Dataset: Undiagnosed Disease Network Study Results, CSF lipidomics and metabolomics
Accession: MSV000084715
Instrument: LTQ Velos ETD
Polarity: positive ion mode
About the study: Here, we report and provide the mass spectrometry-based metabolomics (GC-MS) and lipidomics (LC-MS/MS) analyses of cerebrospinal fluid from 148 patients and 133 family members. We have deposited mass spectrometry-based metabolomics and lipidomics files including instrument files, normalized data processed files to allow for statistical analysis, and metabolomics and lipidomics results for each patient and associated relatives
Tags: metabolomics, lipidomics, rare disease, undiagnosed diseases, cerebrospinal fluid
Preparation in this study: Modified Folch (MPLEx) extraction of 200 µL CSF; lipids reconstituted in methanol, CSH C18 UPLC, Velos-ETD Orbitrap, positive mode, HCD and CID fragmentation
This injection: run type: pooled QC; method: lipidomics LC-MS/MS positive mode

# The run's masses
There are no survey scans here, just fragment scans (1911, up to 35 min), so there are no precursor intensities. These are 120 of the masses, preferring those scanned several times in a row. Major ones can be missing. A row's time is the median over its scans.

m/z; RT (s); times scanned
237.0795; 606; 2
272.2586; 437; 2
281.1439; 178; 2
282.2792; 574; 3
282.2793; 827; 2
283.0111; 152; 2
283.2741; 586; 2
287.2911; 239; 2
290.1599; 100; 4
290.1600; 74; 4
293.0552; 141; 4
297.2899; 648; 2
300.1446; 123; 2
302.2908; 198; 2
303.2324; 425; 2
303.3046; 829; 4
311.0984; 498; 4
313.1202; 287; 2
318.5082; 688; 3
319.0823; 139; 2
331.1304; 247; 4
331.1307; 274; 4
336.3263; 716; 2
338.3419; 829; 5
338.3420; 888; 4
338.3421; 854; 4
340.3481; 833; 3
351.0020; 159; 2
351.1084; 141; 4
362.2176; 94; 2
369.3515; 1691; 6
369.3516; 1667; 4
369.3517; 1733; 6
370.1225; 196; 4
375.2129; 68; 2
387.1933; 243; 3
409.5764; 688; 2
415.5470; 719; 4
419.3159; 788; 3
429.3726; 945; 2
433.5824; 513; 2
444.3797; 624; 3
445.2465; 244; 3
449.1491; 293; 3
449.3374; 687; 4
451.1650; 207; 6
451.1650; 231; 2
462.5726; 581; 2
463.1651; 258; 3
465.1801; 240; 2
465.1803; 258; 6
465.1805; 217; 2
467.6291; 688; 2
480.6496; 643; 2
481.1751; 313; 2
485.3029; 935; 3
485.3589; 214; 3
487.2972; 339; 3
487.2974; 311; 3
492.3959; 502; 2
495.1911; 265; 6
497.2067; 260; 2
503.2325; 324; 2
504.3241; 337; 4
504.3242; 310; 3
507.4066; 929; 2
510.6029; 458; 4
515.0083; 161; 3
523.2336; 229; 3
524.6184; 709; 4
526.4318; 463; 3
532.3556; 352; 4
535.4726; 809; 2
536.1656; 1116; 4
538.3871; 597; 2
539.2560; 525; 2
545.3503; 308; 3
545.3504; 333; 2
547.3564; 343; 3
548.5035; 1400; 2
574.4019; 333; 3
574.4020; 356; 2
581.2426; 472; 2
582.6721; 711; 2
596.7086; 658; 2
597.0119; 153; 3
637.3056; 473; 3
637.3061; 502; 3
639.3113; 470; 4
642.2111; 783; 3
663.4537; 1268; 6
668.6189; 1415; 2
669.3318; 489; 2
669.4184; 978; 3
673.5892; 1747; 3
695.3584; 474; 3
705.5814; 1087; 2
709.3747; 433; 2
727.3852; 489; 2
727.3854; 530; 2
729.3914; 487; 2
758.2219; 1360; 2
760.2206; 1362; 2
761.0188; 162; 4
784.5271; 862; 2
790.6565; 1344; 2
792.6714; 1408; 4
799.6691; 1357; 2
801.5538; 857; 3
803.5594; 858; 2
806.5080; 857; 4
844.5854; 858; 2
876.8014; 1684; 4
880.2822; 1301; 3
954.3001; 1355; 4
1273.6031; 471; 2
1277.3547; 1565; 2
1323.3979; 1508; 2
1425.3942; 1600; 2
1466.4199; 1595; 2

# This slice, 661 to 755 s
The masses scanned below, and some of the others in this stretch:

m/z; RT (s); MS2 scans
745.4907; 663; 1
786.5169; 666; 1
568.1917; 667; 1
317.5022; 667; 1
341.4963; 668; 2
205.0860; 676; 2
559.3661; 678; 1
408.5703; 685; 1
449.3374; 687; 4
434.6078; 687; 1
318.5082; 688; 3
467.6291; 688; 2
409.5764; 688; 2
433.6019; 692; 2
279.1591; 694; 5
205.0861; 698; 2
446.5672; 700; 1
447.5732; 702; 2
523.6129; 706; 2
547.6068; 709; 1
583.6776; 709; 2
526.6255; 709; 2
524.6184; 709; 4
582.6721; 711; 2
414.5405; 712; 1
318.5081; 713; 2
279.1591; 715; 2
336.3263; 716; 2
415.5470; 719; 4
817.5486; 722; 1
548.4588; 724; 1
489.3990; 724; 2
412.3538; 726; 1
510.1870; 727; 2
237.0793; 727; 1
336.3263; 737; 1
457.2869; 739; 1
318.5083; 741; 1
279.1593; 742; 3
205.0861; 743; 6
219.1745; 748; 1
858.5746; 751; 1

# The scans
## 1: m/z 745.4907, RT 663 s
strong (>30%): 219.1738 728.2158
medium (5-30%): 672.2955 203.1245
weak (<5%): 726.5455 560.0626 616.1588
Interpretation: Ion C44H65N4O6+, likely [M+NH4]+ of C44H61N3O6; structure open. This ion alone may not settle the call.
Peak assignments:
- 219.1738 C15H23O+

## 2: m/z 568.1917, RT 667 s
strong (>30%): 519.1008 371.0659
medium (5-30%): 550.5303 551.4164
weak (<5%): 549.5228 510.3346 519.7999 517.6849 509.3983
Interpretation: Reads as siloxane background ion. This scan alone may not settle the call.

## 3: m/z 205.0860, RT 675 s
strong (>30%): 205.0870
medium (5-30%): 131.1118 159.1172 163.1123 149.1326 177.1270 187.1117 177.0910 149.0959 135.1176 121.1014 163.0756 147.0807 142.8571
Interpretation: Ion formula probably C12H13O3+. This scan alone may not settle the call.

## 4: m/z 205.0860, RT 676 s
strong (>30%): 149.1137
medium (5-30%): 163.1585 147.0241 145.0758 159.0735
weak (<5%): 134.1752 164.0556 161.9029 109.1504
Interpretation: Ion formula probably C12H13O3+. This scan alone may not settle the call. Some main peaks are unassigned, so the spectrum may be mixed.

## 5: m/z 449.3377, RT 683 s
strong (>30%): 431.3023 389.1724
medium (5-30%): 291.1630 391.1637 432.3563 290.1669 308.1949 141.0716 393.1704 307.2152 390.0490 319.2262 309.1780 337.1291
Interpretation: Ion formula probably C26H45N2O4+.

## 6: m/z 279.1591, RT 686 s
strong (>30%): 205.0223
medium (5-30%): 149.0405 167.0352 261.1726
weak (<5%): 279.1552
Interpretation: Composition C16H23O4+; not identified further. This scan alone may not settle the call. Some main peaks are unassigned, so the spectrum may be mixed.

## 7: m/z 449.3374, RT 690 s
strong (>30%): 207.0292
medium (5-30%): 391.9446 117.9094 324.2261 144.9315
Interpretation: Ion formula probably C26H45N2O4+. This scan alone may not settle the call. Some main peaks are unassigned, so the spectrum may be mixed.

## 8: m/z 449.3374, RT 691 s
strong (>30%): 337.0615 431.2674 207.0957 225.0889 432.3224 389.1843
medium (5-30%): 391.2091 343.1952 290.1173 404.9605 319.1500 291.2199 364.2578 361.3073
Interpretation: Ion formula probably C26H45N2O4+. This scan alone may not settle the call. Some main peaks are unassigned, so the spectrum may be mixed.

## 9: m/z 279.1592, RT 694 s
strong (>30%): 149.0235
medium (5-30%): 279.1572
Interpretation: Tentatively Dibutyl phthalate, CCCCOC(=O)c1ccccc1C(=O)OCCCC or a related isomer (C16H22O4, [M+H]+). Likely class: Benzene and substituted derivatives.
Peak assignments:
- 149.0235 C8H5O3+
- 279.1572 precursor

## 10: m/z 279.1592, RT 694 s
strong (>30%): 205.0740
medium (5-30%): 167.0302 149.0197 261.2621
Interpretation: Composition C16H23O4+; not identified further. This scan alone may not settle the call. Some main peaks are unassigned, so the spectrum may be mixed.

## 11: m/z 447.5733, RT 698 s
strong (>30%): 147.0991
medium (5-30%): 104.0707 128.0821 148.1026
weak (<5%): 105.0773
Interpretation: Low-mass fragments fit 128.0821 C5H10N3O+, 104.0707 C4H10NO2+. Formula: undetermined. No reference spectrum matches.

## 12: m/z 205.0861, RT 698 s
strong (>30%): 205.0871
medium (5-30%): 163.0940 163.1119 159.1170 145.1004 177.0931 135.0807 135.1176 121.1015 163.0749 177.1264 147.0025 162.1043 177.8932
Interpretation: Ion formula probably C12H13O3+. This scan alone may not settle the call.

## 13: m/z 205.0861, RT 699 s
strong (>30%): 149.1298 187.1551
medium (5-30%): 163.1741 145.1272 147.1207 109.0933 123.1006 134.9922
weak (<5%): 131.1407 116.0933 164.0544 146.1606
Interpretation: Ion formula probably C12H13O3+. This scan alone may not settle the call. Some main peaks are unassigned, so the spectrum may be mixed.

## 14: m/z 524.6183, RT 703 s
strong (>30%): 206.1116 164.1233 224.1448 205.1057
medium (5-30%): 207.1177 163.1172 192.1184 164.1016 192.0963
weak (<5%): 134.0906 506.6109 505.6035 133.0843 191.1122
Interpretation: Reads as inorganic or metal-containing ion. This scan alone may not settle the call.

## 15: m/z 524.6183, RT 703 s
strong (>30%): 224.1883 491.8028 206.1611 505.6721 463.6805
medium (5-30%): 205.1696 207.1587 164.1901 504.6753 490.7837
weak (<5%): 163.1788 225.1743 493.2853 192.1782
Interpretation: Reads as inorganic or metal-containing ion. This scan alone may not settle the call.

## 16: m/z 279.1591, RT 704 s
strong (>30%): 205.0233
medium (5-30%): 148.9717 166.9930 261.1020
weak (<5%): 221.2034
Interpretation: Ion formula probably C16H23O4+. Some main peaks are unassigned, so the spectrum may be mixed.

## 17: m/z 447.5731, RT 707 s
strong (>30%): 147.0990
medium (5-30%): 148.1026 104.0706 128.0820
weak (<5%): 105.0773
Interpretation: Low-mass fragments fit 128.0820 C5H10N3O+, 104.0706 C4H10NO2+. Formula: undetermined. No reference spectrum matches.

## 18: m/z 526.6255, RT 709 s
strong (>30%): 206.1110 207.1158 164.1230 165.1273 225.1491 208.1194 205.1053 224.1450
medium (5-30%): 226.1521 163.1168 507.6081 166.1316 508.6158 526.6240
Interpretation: Neutral losses: H2O to 508.6158. Low-mass fragments fit 165.1273 C11H17O+. Formula: undetermined. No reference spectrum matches.

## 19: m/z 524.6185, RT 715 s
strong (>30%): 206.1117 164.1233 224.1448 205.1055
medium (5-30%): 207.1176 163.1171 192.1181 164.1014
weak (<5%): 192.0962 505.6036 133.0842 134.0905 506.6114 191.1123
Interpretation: Reads as inorganic or metal-containing ion. This scan alone may not settle the call.

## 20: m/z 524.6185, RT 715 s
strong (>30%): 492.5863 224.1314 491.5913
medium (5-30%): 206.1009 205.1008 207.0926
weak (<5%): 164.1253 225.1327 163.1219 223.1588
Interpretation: Reads as inorganic or metal-containing ion.

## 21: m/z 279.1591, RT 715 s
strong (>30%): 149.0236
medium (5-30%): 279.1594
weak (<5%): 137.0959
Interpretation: Tentatively Dibutyl phthalate, CCCCOC(=O)c1ccccc1C(=O)OCCCC or a related isomer (C16H22O4, [M+H]+). Likely class: Benzene and substituted derivatives.
Peak assignments:
- 149.0236 C8H5O3+
- 279.1594 precursor

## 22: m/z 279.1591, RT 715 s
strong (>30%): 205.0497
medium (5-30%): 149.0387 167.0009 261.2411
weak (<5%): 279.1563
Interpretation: Composition C16H23O4+; not identified further. This scan alone may not settle the call. Some main peaks are unassigned, so the spectrum may be mixed.

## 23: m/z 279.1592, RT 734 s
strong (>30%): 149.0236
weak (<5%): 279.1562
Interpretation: Ion C16H23O4+, likely [M+H]+ of C16H22O4; structure open. Likely class: Benzene and substituted derivatives.
Peak assignments:
- 149.0236 C8H5O3+
- 279.1562 precursor

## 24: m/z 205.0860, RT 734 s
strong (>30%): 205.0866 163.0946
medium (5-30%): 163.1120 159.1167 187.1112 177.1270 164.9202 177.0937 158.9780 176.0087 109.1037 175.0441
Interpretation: Ion formula probably C12H13O3+. This scan alone may not settle the call.

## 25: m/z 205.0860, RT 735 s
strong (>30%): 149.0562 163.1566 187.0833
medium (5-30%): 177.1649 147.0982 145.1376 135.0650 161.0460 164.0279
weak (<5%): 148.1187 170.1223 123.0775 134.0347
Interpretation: Ion formula probably C12H13O3+. This scan alone may not settle the call. Some main peaks are unassigned, so the spectrum may be mixed.

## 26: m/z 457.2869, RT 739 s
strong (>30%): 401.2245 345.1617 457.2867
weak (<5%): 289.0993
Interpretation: Ion C28H42O3P+, likely [M+H]+ of C28H41O3P; structure open.
Peak assignments:
- 345.1617 C20H26O3P+
- 401.2245 C24H34O3P+ (loss of C4H8)
- 457.2867 precursor
Structure candidates for C28H41O3P [M+H]+, most likely first:
- CC(C)(C)c1cc(C(C)(C)C)c2op(O)oc3c(C(C)(C)C)cc(C(C)(C)C)cc3c2c1 27%
- something else 73%

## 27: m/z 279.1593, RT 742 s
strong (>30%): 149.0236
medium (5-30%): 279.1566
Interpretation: Tentatively Dibutyl phthalate, CCCCOC(=O)c1ccccc1C(=O)OCCCC or a related isomer (C16H22O4, [M+H]+). Likely class: Benzene and substituted derivatives.
Peak assignments:
- 149.0236 C8H5O3+
- 279.1566 precursor
Structure candidates for C16H22O4 [M+H]+, most likely first:
- Dibutyl phthalate, CCCCOC(=O)c1ccccc1C(=O)OCCCC 36%
- Diisobutyl phthalate, CC(C)COC(=O)c1ccccc1C(=O)OCC(C)C 7%
- Octyl hydrogen phthalate, CCCCCCCCOC(=O)c1ccccc1C(=O)O 6%
- something else 51%

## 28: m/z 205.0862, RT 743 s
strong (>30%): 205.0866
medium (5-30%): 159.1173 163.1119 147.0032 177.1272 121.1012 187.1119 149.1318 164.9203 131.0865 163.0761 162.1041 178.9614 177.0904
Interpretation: Ion formula probably C12H13O3+. This scan alone may not settle the call.

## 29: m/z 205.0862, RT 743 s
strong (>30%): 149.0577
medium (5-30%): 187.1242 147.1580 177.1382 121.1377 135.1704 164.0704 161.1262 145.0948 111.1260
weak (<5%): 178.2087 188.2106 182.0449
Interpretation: Ion formula probably C12H13O3+. This scan alone may not settle the call. Some main peaks are unassigned, so the spectrum may be mixed.

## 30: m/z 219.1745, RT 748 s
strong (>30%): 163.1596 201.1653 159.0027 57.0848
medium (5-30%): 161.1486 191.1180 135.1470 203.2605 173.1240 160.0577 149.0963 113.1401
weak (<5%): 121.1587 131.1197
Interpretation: Composition C15H23O+; not identified further. This scan alone may not settle the call.

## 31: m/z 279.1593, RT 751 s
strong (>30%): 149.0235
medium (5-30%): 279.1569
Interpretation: Tentatively Dibutyl phthalate, CCCCOC(=O)c1ccccc1C(=O)OCCCC or a related isomer (C16H22O4, [M+H]+). Likely class: Benzene and substituted derivatives.
Peak assignments:
- 149.0235 C8H5O3+
- 279.1569 precursor

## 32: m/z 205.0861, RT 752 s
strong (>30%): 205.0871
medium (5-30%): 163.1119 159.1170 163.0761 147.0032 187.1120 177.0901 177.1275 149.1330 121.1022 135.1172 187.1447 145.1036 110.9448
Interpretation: Ion formula probably C12H13O3+. This scan alone may not settle the call.

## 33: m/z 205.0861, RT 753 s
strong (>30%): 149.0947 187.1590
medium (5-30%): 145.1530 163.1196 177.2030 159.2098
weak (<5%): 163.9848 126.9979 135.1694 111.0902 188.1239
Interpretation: Ion formula probably C12H13O3+. This scan alone may not settle the call.

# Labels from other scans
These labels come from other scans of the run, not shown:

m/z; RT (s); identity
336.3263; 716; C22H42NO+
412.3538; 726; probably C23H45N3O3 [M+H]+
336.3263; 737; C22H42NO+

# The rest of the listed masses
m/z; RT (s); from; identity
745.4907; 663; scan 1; probably C44H61N3O6 [M+NH4]+
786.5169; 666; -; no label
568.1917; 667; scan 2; probably a siloxane background ion
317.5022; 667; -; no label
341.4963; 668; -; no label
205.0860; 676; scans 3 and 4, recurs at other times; tentatively C12H13O3+ (perhaps background, or a peak's tail)
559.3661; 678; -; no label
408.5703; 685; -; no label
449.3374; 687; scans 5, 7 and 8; tentatively C26H45N2O4+
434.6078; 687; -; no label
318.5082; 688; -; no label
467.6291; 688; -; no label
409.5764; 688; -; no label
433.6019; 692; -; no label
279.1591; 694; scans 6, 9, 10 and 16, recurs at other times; tentatively Dibutyl phthalate or an isomer, C16H22O4 [M+H]+, usually a lab contaminant (perhaps background, or a peak's tail)
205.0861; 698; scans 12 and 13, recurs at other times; tentatively C12H13O3+ (perhaps background, or a peak's tail)
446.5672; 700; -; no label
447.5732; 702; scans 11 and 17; no label
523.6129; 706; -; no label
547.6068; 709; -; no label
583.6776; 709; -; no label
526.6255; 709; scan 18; no label
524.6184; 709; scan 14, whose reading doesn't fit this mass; no label
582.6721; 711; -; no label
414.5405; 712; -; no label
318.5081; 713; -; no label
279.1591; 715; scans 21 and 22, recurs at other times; tentatively Dibutyl phthalate or an isomer, C16H22O4 [M+H]+, usually a lab contaminant (perhaps background, or a peak's tail)
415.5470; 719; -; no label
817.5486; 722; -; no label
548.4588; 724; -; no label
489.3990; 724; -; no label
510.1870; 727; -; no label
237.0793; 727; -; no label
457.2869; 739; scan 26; probably C28H41O3P [M+H]+
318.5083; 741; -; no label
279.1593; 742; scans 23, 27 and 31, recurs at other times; tentatively Dibutyl phthalate or an isomer, C16H22O4 [M+H]+, usually a lab contaminant (perhaps background, or a peak's tail)
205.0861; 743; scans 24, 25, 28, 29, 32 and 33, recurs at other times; tentatively C12H13O3+ (perhaps background, or a peak's tail)
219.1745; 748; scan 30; probably C15H23O+
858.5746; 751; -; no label